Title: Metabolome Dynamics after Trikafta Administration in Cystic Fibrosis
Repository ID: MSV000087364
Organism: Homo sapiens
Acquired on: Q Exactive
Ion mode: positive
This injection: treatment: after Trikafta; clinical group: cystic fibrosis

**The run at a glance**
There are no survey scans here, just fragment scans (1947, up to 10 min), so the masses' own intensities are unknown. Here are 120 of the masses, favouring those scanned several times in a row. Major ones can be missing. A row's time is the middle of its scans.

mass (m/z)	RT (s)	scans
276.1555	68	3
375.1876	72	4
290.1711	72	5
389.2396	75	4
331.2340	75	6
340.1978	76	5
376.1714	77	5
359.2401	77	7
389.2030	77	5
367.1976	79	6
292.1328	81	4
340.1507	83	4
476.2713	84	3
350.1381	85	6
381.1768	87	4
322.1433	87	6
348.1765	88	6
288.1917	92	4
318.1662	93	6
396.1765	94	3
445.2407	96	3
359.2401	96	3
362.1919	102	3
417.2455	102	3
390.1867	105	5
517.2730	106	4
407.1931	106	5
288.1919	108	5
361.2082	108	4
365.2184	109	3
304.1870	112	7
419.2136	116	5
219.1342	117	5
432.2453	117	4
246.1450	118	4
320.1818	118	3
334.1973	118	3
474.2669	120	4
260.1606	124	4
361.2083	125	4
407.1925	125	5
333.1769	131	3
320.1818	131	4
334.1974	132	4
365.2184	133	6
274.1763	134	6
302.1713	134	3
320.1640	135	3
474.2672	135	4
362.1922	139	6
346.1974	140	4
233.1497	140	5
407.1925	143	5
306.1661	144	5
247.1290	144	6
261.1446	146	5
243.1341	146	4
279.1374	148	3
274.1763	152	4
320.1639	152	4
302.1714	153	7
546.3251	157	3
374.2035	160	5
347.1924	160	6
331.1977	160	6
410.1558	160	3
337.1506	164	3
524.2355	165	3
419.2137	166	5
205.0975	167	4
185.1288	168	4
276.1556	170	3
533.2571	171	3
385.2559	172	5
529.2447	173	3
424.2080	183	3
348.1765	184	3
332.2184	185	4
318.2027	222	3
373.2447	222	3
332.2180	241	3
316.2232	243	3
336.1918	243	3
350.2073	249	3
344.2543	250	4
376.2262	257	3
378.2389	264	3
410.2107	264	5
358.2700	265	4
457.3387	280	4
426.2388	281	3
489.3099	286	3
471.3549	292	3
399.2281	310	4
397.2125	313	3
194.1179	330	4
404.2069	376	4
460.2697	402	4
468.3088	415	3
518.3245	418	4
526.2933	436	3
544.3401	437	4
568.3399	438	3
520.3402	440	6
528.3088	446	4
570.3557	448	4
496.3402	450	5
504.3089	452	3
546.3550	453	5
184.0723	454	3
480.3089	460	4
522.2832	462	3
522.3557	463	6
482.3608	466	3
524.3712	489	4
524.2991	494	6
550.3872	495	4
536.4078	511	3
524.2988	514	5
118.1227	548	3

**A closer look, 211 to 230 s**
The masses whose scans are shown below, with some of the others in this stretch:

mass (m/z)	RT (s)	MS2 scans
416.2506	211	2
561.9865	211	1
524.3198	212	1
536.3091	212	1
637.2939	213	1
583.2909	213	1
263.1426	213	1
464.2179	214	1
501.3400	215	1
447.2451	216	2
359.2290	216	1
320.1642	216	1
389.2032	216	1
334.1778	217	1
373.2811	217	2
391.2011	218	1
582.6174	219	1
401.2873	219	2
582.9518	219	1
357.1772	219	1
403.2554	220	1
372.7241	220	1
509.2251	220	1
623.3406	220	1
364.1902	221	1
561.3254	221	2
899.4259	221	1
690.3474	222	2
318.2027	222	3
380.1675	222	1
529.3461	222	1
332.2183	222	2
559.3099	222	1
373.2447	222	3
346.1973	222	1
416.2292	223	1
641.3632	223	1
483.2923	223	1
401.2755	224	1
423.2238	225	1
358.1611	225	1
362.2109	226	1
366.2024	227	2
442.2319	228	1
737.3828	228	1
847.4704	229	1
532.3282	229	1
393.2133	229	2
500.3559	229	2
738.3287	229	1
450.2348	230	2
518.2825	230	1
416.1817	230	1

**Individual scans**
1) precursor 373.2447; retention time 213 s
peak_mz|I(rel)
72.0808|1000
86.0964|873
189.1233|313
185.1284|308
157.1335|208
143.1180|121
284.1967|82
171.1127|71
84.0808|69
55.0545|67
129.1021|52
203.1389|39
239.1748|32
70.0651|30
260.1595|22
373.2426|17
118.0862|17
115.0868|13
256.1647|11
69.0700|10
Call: Tentatively CCC(C)C(NC(=O)C(C)NC(=O)C(N)C(C)C)C(=O)NC(C)C(=O)O or a related isomer (C17H32N4O5, [M+H]+). Confidence 0.51. Likely class: Polypeptides.
Annotated peaks:
- 55.0545: C4H7+
- 72.0808: C4H10N+
- 84.0808: C5H10N+
- 86.0964: C5H12N+
- 129.1021: C6H13N2O+
- 143.1180: C7H15N2O+
- 157.1335: C8H17N2O+
- 171.1127: C8H15N2O2+
- 185.1284: C9H17N2O2+ (loss of C8H16N2O3)
- 189.1233: C8H17N2O3+ (loss of C9H16N2O2)
- 284.1967: C14H26N3O3+ (loss of C3H7NO2)
- 373.2426: precursor

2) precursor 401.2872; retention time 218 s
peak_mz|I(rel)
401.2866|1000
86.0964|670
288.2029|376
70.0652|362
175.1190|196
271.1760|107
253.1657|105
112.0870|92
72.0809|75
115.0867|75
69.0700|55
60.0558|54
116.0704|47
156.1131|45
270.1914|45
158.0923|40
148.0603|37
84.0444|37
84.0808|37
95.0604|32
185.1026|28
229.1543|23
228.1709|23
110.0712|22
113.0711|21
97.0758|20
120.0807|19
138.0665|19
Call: Tentatively Ile-Arg-Leu, CCC(C)C(N)C(=O)NC(CCCN=C(N)N)C(=O)NC(CC(C)C)C(=O)O or a related isomer (C18H36N6O4, [M+H]+). Confidence 0.52. Likely class: Polypeptides.
Annotated peaks:
- 69.0700: C5H9+
- 70.0652: C4H8N+
- 72.0809: C4H10N+
- 84.0444: C4H6NO+
- 84.0808: C5H10N+
- 86.0964: C5H12N+
- 95.0604: C5H7N2+
- 112.0870: C5H10N3+
- 115.0867: C5H11N2O+
- 116.0704: C5H10NO2+
- 148.0603: C5H10NO4+
- 156.1131: C7H14N3O+
- 158.0923: C6H12N3O2+
- 175.1190: C6H15N4O2+
- 185.1026: C7H13N4O2+
- 253.1657: C12H21N4O2+ (loss of C6H16N2O2)
- 271.1760: C12H23N4O3+ (loss of C6H14N2O)
- 288.2029: C12H26N5O3+ (loss of C6H11NO)
- 401.2866: precursor

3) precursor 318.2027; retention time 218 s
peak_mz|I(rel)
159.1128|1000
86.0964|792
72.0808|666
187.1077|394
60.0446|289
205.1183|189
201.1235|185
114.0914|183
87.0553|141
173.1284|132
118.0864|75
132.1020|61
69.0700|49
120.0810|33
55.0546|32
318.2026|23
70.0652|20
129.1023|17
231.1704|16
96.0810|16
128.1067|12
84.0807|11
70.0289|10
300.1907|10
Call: Likely formula C14H27N3O5 ([M+H]+, ion C14H28N3O5+). Confidence 0.97. Likely class: Polypeptides.
Annotated peaks:
- 60.0446: C2H6NO+
- 69.0700: C5H9+
- 72.0808: C4H10N+
- 86.0964: C5H12N+
- 87.0553: C3H7N2O+
- 114.0914: C6H12NO+
- 118.0864: C5H12NO2+
- 132.1020: C6H14NO2+ (loss of C8H14N2O3)
- 159.1128: C7H15N2O2+ (loss of C7H13NO3)
- 173.1284: C8H17N2O2+ (loss of C6H11NO3)
- 187.1077: C8H15N2O3+ (loss of C6H13NO2)
- 201.1235: C9H17N2O3+ (loss of C5H11NO2)
- 205.1183: C8H17N2O4+ (loss of C6H11NO)
- 318.2026: precursor

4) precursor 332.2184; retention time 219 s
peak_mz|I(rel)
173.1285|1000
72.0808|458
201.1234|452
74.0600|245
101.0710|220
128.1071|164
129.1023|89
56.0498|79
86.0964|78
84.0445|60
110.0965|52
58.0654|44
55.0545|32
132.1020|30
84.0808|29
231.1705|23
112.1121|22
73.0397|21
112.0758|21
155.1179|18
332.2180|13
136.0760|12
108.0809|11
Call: Likely formula C15H29N3O5 ([M+H]+, ion C15H30N3O5+). Confidence 0.96.
Ranked candidates for C15H29N3O5 [M+H]+:
- Thr-Val-Leu, CC(C)CC(NC(=O)C(NC(=O)C(N)C(C)O)C(C)C)C(=O)O 0.20
- Thr-Val-Ile, CCC(C)C(NC(=O)C(NC(=O)C(N)C(C)O)C(C)C)C(=O)O 0.14
- something else 0.66
Annotated peaks:
- 56.0498: C3H6N+
- 58.0654: C3H8N+
- 72.0808: C4H10N+
- 74.0600: C3H8NO+
- 84.0445: C4H6NO+
- 86.0964: C5H12N+
- 101.0710: C4H9N2O+
- 110.0965: C7H12N+
- 128.1071: C7H14NO+
- 129.1023: C6H13N2O+
- 173.1285: C8H17N2O2+ (loss of C7H13NO3)
- 201.1234: C9H17N2O3+ (loss of C6H13NO2)
- 332.2180: precursor

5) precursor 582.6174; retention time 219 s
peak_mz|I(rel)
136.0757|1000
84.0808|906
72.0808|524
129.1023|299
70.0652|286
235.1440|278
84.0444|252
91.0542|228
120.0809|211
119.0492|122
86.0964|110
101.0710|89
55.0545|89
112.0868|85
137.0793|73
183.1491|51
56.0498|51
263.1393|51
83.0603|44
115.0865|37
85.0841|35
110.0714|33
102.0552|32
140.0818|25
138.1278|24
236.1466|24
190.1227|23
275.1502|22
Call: Small ions: 136.0757 C8H10NO+, 129.1023 C6H13N2O+, 120.0809 C8H10N+, 112.0868 C5H10N3+, 101.0710 C4H9N2O+, 91.0542 C7H7+, 86.0964 C5H12N+, 84.0808 C5H10N+, 84.0444 C4H6NO+, 72.0808 C4H10N+, 70.0652 C4H8N+, 56.0498 C3H6N+, 55.0545 C4H7+. Possible markers: 136.0757 (tyrosine immonium), 120.0809 (phenylalanine immonium), 91.0542 (benzyl or tropylium). Ranked ion formulas (unconfirmed): C38H80NO2+ 0.27.

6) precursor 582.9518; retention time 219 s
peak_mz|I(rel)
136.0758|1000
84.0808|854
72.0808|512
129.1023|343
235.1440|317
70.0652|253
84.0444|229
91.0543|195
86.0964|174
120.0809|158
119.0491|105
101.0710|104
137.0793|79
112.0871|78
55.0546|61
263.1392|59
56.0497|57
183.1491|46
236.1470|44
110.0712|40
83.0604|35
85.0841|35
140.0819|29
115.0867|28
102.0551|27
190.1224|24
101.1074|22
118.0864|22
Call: Small ions: 136.0758 C8H10NO+, 129.1023 C6H13N2O+, 120.0809 C8H10N+, 112.0871 C5H10N3+, 101.0710 C4H9N2O+, 91.0543 C7H7+, 86.0964 C5H12N+, 84.0808 C5H10N+, 84.0444 C4H6NO+, 72.0808 C4H10N+, 70.0652 C4H8N+, 56.0497 C3H6N+, 55.0546 C4H7+. Possible markers: 136.0758 (tyrosine immonium), 120.0809 (phenylalanine immonium), 91.0543 (benzyl or tropylium).

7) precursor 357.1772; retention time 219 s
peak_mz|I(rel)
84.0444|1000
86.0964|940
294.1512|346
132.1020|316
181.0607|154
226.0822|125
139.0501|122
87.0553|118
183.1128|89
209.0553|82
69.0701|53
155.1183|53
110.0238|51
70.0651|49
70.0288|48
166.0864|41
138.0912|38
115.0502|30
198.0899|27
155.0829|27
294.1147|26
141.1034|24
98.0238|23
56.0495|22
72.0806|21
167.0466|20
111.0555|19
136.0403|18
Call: Likely formula C15H24N4O6 ([M+H]+, ion C15H25N4O6+). Confidence 0.99.
Annotated peaks:
- 69.0701: C5H9+
- 70.0288: C3H4NO+
- 70.0651: C4H8N+
- 84.0444: C4H6NO+
- 86.0964: C5H12N+
- 87.0553: C3H7N2O+
- 110.0238: C5H4NO2+
- 132.1020: C6H14NO2+
- 139.0501: C6H7N2O2+
- 155.1183: C8H15N2O+
- 166.0864: C9H12NO2+ (loss of C6H13N3O4)
- 181.0607: C8H9N2O3+ (loss of C7H16N2O3)
- 183.1128: C9H15N2O2+ (loss of C6H10N2O4)
- 209.0553: C9H9N2O4+ (loss of C6H16N2O2)
- 226.0822: C9H12N3O4+ (loss of C6H13NO2)

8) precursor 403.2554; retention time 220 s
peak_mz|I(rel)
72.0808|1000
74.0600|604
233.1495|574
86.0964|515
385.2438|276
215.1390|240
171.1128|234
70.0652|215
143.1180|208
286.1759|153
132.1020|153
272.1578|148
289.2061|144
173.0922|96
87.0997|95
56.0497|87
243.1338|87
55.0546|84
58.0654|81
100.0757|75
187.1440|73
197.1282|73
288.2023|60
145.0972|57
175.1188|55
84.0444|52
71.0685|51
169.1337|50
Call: Likely formula C18H34N4O6 ([M+H]+, ion C18H35N4O6+). Confidence 0.98.
Annotated peaks:
- 55.0546: C4H7+
- 56.0497: C3H6N+
- 58.0654: C3H8N+
- 70.0652: C4H8N+
- 72.0808: C4H10N+
- 74.0600: C3H8NO+
- 84.0444: C4H6NO+
- 86.0964: C5H12N+
- 100.0757: C5H10NO+
- 132.1020: C6H14NO2+
- 143.1180: C7H15N2O+
- 145.0972: C6H13N2O2+
- 169.1337: C9H17N2O+
- 171.1128: C8H15N2O2+
- 173.0922: C7H13N2O3+
- 175.1188: C6H15N4O2+
- 187.1440: C9H19N2O2+
- 197.1282: C10H17N2O2+
- 215.1390: C10H19N2O3+ (loss of C8H16N2O3)
- 233.1495: C10H21N2O4+ (loss of C8H14N2O2)
- 243.1338: C11H19N2O4+ (loss of C7H16N2O2)
- 286.1759: C13H24N3O4+ (loss of C5H11NO2)
- 385.2438: C18H33N4O5+ (loss of H2O)

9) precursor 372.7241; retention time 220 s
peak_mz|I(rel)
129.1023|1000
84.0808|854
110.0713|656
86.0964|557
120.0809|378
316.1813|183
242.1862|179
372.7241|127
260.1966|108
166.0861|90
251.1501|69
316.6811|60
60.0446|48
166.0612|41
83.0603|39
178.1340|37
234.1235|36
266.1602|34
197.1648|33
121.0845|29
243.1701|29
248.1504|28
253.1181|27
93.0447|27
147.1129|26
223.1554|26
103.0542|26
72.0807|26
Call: Small ions: 129.1023 C6H13N2O+, 120.0809 C8H10N+, 110.0713 C5H8N3+, 86.0964 C5H12N+, 84.0808 C5H10N+. Possible markers: 120.0809 (phenylalanine immonium), 110.0713 (histidine immonium), 86.0964 (leucine or isoleucine immonium).

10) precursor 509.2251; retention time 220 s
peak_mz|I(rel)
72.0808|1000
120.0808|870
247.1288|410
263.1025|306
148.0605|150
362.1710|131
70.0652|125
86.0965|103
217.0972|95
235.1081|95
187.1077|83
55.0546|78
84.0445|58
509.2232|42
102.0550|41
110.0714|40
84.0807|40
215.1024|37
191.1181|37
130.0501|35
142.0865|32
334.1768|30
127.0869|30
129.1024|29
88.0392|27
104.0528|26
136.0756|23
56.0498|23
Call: Likely formula C23H32N4O9 ([M+H]+, ion C23H33N4O9+). Confidence 0.81. Likely class: Polypeptides.
Annotated peaks:
- 55.0546: C4H7+
- 70.0652: C4H8N+
- 72.0808: C4H10N+
- 84.0445: C4H6NO+
- 86.0965: C5H12N+
- 102.0550: C4H8NO2+
- 120.0808: C8H10N+
- 148.0605: C5H10NO4+
- 187.1077: C8H15N2O3+
- 217.0972: C12H13N2O2+
- 235.1081: C12H15N2O3+
- 247.1288: C10H19N2O5+
- 263.1025: C13H15N2O4+
- 362.1710: C18H24N3O5+ (loss of C5H9NO4)
- 509.2232: precursor

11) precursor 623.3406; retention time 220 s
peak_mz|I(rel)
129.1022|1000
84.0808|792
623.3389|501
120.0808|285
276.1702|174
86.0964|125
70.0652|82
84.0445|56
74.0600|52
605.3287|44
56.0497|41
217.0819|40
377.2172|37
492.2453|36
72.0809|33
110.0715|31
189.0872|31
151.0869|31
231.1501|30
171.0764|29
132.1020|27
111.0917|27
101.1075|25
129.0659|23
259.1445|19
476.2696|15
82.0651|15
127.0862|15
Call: Likely formula C29H46N6O9 ([M+H]+, ion C29H47N6O9+). Confidence 0.99. Likely class: Carboxylic acids and derivatives.
Ranked candidates for C29H46N6O9 [M+H]+:
- CC(C)CC(NC(=O)C(CC(=O)O)NC(=O)C(NC(=O)C(CCCCN)NC(=O)C(N)Cc1ccccc1)C(C)O)C(=O)O (in silico) 0.19
- something else 0.81
Annotated peaks:
- 56.0497: C3H6N+
- 70.0652: C4H8N+
- 74.0600: C3H8NO+
- 84.0445: C4H6NO+
- 84.0808: C5H10N+
- 86.0964: C5H12N+
- 120.0808: C8H10N+
- 129.1022: C6H13N2O+
- 276.1702: C15H22N3O2+
- 605.3287: C29H45N6O8+ (loss of H2O)
- 623.3389: precursor

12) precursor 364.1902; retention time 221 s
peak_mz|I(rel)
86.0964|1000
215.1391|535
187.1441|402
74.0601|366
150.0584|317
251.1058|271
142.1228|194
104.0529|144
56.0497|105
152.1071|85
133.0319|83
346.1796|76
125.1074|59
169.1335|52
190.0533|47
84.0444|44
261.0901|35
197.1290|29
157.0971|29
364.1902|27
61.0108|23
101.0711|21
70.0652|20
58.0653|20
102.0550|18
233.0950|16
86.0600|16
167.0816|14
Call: Tentatively Thr-Ile-Met, CCC(C)C(NC(=O)C(N)C(C)O)C(=O)NC(CCSC)C(=O)O or a related isomer (C15H29N3O5S, [M+H]+). Confidence 0.52. Likely class: Polypeptides.
Annotated peaks:
- 56.0497: C3H6N+
- 74.0601: C3H8NO+
- 84.0444: C4H6NO+
- 86.0964: C5H12N+
- 104.0529: C4H10NS+
- 125.1074: C7H13N2+
- 133.0319: C5H9O2S+
- 142.1228: C8H16NO+
- 150.0584: C5H12NO2S+
- 152.1071: C9H14NO+
- 169.1335: C9H17N2O+ (loss of C6H13NO4S)
- 187.1441: C9H19N2O2+ (loss of C6H11NO3S)
- 190.0533: C7H12NO3S+ (loss of C8H18N2O2)
- 215.1391: C10H19N2O3+ (loss of C5H11NO2S)
- 251.1058: C9H19N2O4S+ (loss of C6H11NO)
- 346.1796: C15H28N3O4S+ (loss of H2O)
- 364.1902: precursor

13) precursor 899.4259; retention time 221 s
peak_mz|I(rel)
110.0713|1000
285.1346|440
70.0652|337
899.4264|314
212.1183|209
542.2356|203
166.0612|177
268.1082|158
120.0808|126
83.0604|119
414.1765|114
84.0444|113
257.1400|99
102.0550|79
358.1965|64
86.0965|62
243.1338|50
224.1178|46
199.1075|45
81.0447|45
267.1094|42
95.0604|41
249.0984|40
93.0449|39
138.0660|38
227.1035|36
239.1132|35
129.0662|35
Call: Small ions: 120.0808 C8H10N+, 110.0713 C5H8N3+, 102.0550 C4H8NO2+, 86.0965 C5H12N+, 84.0444 C4H6NO+, 83.0604 C4H7N2+, 70.0652 C4H8N+. Possible markers: 110.0713 (histidine immonium), 70.0652 (proline immonium).

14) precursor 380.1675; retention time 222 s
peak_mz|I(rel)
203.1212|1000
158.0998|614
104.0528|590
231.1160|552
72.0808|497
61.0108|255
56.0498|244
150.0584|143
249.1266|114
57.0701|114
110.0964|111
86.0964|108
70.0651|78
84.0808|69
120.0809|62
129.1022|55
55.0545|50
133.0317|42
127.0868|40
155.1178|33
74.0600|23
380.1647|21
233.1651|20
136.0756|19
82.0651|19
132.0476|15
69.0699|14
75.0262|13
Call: Likely formula C15H29N3O4S2 ([M+H]+, ion C15H30N3O4S2+). Confidence 0.99.
Ranked candidates for C15H29N3O4S2 [M+H]+:
- Met-Val-Met, CSCCC(N)C(=O)NC(C(=O)NC(CCSC)C(=O)O)C(C)C 0.44
- something else 0.56
Annotated peaks:
- 55.0545: C4H7+
- 56.0498: C3H6N+
- 57.0701: C4H9+
- 61.0108: C2H5S+
- 70.0651: C4H8N+
- 72.0808: C4H10N+
- 84.0808: C5H10N+
- 86.0964: C5H12N+
- 104.0528: C4H10NS+
- 110.0964: C7H12N+
- 120.0809: C8H10N+
- 129.1022: C6H13N2O+
- 133.0317: C5H9O2S+
- 150.0584: C5H12NO2S+
- 158.0998: C8H16NS+
- 203.1212: C9H19N2OS+ (loss of C6H11NO3S)
- 231.1160: C10H19N2O2S+ (loss of C5H11NO2S)
- 249.1266: C10H21N2O3S+ (loss of C5H9NOS)
- 380.1647: precursor

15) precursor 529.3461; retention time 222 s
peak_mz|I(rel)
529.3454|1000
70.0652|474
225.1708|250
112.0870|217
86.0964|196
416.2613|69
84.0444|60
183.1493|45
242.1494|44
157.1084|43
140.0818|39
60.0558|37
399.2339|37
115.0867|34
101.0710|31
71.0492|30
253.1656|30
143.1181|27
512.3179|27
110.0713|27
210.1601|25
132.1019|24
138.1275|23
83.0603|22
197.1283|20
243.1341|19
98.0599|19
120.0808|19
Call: Likely formula C23H44N8O6 ([M+H]+, ion C23H45N8O6+). Confidence 0.78. Likely class: Polypeptides.
Annotated peaks:
- 70.0652: C4H8N+
- 71.0492: C4H7O+
- 83.0603: C4H7N2+
- 84.0444: C4H6NO+
- 86.0964: C5H12N+
- 101.0710: C4H9N2O+
- 110.0713: C5H8N3+
- 112.0870: C5H10N3+
- 115.0867: C5H11N2O+
- 132.1019: C6H14NO2+
- 138.1275: C9H16N+
- 140.0818: C6H10N3O+
- 143.1181: C7H15N2O+
- 157.1084: C6H13N4O+
- 183.1493: C10H19N2O+
- 197.1283: C10H17N2O2+
- 210.1601: C11H20N3O+
- 225.1708: C11H21N4O+
- 242.1494: C11H20N3O3+
- 399.2339: C17H31N6O5+ (loss of C6H14N2O)
- 416.2613: C17H34N7O5+ (loss of C6H11NO)
- 512.3179: C23H42N7O6+ (loss of NH3)
- 529.3454: precursor

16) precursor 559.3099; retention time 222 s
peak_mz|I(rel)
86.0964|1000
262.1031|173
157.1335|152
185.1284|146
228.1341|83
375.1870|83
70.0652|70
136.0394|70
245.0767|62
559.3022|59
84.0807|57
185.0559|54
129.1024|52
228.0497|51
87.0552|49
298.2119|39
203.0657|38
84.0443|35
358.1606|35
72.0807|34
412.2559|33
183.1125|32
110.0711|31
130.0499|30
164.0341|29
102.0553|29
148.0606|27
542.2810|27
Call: Tentative composition C24H43N6O9+. Confidence 0.59.
Annotated peaks:
- 70.0652: C4H8N+
- 84.0807: C5H10N+
- 86.0964: C5H12N+
- 87.0552: C3H7N2O+
- 129.1024: C6H13N2O+
- 136.0394: C7H6NO2+
- 157.1335: C8H17N2O+
- 185.0559: C7H9N2O4+
- 185.1284: C9H17N2O2+
- 228.0497: C9H10NO6+
- 228.1341: C10H18N3O3+
- 245.0767: C9H13N2O6+
- 262.1031: C9H16N3O6+
- 375.1870: C15H27N4O7+ (loss of C9H16N2O2)
- 559.3022: precursor

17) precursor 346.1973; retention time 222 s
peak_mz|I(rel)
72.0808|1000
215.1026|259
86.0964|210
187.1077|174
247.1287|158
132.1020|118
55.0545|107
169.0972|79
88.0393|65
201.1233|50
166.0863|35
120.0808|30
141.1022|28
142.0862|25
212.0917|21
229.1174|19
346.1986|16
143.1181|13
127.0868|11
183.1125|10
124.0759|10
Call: Likely formula C15H27N3O6 ([M+H]+, ion C15H28N3O6+). Confidence 0.99. Likely class: Polypeptides.
Ranked candidates for C15H27N3O6 [M+H]+:
- Val-Asp-Ile, CCC(C)C(NC(=O)C(CC(=O)O)NC(=O)C(N)C(C)C)C(=O)O 0.09
- Val-Asp-Leu, CC(C)CC(NC(=O)C(CC(=O)O)NC(=O)C(N)C(C)C)C(=O)O 0.07
- something else 0.84
Annotated peaks:
- 55.0545: C4H7+
- 72.0808: C4H10N+
- 86.0964: C5H12N+
- 88.0393: C3H6NO2+
- 132.1020: C6H14NO2+
- 169.0972: C8H13N2O2+ (loss of C7H15NO4)
- 187.1077: C8H15N2O3+ (loss of C7H13NO3)
- 201.1233: C9H17N2O3+ (loss of C6H11NO3)
- 215.1026: C9H15N2O4+ (loss of C6H13NO2)
- 247.1287: C10H19N2O5+ (loss of C5H9NO)
- 346.1986: precursor

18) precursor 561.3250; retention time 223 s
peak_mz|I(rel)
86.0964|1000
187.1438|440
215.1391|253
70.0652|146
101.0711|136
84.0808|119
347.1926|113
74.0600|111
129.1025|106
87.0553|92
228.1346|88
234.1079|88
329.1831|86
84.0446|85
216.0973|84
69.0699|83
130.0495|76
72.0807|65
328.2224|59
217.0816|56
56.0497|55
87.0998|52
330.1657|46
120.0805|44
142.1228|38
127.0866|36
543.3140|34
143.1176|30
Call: Likely formula C24H44N6O9 ([M+H]+, ion C24H45N6O9+). Confidence 0.96. Likely class: Carboxylic acids and derivatives.
Annotated peaks:
- 56.0497: C3H6N+
- 69.0699: C5H9+
- 70.0652: C4H8N+
- 72.0807: C4H10N+
- 74.0600: C3H8NO+
- 84.0446: C4H6NO+
- 84.0808: C5H10N+
- 86.0964: C5H12N+
- 87.0553: C3H7N2O+
- 101.0711: C4H9N2O+
- 120.0805: C8H10N+
- 129.1025: C6H13N2O+
- 130.0495: C5H8NO3+
- 187.1438: C9H19N2O2+
- 215.1391: C10H19N2O3+
- 216.0973: C8H14N3O4+
- 217.0816: C8H13N2O5+
- 228.1346: C10H18N3O3+
- 234.1079: C8H16N3O5+
- 328.2224: C16H30N3O4+
- 330.1657: C14H24N3O6+
- 347.1926: C14H27N4O6+

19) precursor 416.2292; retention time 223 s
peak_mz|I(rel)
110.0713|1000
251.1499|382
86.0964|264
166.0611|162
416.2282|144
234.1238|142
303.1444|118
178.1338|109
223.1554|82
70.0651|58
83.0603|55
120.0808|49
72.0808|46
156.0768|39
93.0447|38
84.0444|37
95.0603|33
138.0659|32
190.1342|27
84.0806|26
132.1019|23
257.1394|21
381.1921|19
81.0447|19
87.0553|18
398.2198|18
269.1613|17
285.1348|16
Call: Tentatively CCC(C)C(N)C(=O)NC(Cc1cnc[nH]1)C(=O)NC(Cc1ccccc1)C(=O)O or a related isomer (C21H29N5O4, [M+H]+). Confidence 0.52. Likely class: Polypeptides.
Ranked candidates for C21H29N5O4 [M+H]+:
- CCC(C)C(N)C(=O)NC(Cc1cnc[nH]1)C(=O)NC(Cc1ccccc1)C(=O)O 0.19
- CC(C)CC(N)C(=O)NC(Cc1cnc[nH]1)C(=O)NC(Cc1ccccc1)C(=O)O 0.04
- something else 0.77
Annotated peaks:
- 70.0651: C4H8N+
- 72.0808: C4H10N+
- 83.0603: C4H7N2+
- 86.0964: C5H12N+
- 110.0713: C5H8N3+
- 120.0808: C8H10N+
- 166.0611: C7H8N3O2+
- 178.1338: C10H16N3+
- 223.1554: C11H19N4O+ (loss of C10H11NO3)
- 234.1238: C12H16N3O2+ (loss of C9H14N2O2)
- 251.1499: C12H19N4O2+ (loss of C9H11NO2)
- 303.1444: C15H19N4O3+ (loss of C6H11NO)
- 416.2282: precursor

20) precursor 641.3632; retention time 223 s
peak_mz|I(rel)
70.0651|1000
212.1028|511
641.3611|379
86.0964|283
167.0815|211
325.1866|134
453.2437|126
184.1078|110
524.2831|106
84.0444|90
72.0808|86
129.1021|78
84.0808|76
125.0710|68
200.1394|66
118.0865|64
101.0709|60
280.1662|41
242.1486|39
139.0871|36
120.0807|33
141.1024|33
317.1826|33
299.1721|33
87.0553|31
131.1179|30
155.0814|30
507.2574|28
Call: Likely formula C28H48N8O9 ([M+H]+, ion C28H49N8O9+). This scan alone may not settle the call. Confidence 0.76.
Annotated peaks:
- 70.0651: C4H8N+
- 72.0808: C4H10N+
- 84.0444: C4H6NO+
- 84.0808: C5H10N+
- 86.0964: C5H12N+
- 101.0709: C4H9N2O+
- 118.0865: C5H12NO2+
- 125.0710: C6H9N2O+
- 129.1021: C6H13N2O+
- 167.0815: C8H11N2O2+
- 184.1078: C8H14N3O2+
- 200.1394: C9H18N3O2+
- 212.1028: C9H14N3O3+
- 280.1662: C14H22N3O3+
- 524.2831: C23H38N7O7+ (loss of C5H11NO2)
- 641.3611: precursor

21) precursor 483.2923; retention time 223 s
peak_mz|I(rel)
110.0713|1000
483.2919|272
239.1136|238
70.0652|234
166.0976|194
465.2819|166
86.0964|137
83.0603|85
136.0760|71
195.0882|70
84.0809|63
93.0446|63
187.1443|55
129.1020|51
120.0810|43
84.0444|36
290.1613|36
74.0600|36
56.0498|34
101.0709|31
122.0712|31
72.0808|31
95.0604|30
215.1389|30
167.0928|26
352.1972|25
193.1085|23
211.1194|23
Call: Likely formula C22H38N6O6 ([M+H]+, ion C22H39N6O6+). Confidence 0.99. Likely class: Polypeptides.
Annotated peaks:
- 70.0652: C4H8N+
- 83.0603: C4H7N2+
- 84.0809: C5H10N+
- 86.0964: C5H12N+
- 93.0446: C5H5N2+
- 110.0713: C5H8N3+
- 120.0810: C8H10N+
- 129.1020: C6H13N2O+
- 136.0760: C8H10NO+
- 166.0976: C8H12N3O+
- 187.1443: C9H19N2O2+
- 195.0882: C8H11N4O2+
- 239.1136: C10H15N4O3+
- 465.2819: C22H37N6O5+ (loss of H2O)
- 483.2919: precursor

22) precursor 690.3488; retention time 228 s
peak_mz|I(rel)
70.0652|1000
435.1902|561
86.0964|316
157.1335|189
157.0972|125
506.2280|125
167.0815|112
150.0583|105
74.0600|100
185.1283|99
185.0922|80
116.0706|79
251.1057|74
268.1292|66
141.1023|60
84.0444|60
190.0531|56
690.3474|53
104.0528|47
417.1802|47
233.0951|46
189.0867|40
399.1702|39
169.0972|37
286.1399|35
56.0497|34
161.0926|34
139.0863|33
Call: Likely formula C29H51N7O10S ([M+H]+, ion C29H52N7O10S+). Confidence 0.95. Likely class: Polypeptides.
Annotated peaks:
- 70.0652: C4H8N+
- 74.0600: C3H8NO+
- 84.0444: C4H6NO+
- 86.0964: C5H12N+
- 104.0528: C4H10NS+
- 116.0706: C5H10NO2+
- 141.1023: C7H13N2O+
- 150.0583: C5H12NO2S+
- 157.0972: C7H13N2O2+
- 157.1335: C8H17N2O+
- 167.0815: C8H11N2O2+
- 185.0922: C8H13N2O3+
- 185.1283: C9H17N2O2+
- 190.0531: C7H12NO3S+
- 233.0951: C9H17N2O3S+
- 268.1292: C12H18N3O4+
- 435.1902: C17H31N4O7S+
- 506.2280: C20H36N5O8S+ (loss of C9H16N2O2)
- 690.3474: precursor

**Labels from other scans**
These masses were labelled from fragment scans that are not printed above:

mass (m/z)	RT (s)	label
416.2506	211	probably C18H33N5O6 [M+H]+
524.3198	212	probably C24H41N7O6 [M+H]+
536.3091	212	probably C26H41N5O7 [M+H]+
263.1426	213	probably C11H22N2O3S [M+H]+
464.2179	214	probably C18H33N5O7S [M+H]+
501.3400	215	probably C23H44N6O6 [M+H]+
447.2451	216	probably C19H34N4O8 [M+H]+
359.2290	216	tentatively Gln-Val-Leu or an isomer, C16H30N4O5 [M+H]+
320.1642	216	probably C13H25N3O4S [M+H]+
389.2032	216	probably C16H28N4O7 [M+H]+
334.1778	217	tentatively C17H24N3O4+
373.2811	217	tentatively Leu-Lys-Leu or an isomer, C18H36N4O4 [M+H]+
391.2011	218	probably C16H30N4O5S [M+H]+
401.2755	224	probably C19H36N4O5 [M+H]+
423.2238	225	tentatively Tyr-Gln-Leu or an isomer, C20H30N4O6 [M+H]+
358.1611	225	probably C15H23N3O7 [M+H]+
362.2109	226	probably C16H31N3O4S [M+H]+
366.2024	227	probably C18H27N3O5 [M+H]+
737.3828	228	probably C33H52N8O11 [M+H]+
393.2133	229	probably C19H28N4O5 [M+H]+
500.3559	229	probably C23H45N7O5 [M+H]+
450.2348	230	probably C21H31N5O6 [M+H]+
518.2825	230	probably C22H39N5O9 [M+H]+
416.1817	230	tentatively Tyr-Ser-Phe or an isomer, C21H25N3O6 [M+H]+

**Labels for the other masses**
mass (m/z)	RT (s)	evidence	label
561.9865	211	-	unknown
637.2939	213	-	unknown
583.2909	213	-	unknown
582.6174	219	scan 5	unknown
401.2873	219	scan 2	tentatively Ile-Arg-Leu or an isomer, C18H36N6O4 [M+H]+
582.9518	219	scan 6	unknown
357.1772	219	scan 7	probably C15H24N4O6 [M+H]+
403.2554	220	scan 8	probably C18H34N4O6 [M+H]+
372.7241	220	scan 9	unknown
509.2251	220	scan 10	probably C23H32N4O9 [M+H]+
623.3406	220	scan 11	probably C29H46N6O9 [M+H]+
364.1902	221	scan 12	tentatively Thr-Ile-Met or an isomer, C15H29N3O5S [M+H]+
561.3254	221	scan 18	probably C24H44N6O9 [M+H]+
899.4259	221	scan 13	unknown
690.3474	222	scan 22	probably C29H51N7O10S [M+H]+
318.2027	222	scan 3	probably C14H27N3O5 [M+H]+
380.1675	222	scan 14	probably C15H29N3O4S2 [M+H]+
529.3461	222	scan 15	probably C23H44N8O6 [M+H]+
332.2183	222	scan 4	probably C15H29N3O5 [M+H]+
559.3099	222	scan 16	tentatively C24H43N6O9+
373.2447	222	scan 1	tentatively CCC(C)C(NC(=O)C(C)NC(=O)C(N)C(C)C)C(=O)NC(C)C(=O)O or an isomer, C17H32N4O5 [M+H]+
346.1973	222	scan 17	probably C15H27N3O6 [M+H]+
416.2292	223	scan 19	tentatively CCC(C)C(N)C(=O)NC(Cc1cnc[nH]1)C(=O)NC(Cc1ccccc1)C(=O)O or an isomer, C21H29N5O4 [M+H]+
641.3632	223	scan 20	probably C28H48N8O9 [M+H]+
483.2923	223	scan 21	probably C22H38N6O6 [M+H]+
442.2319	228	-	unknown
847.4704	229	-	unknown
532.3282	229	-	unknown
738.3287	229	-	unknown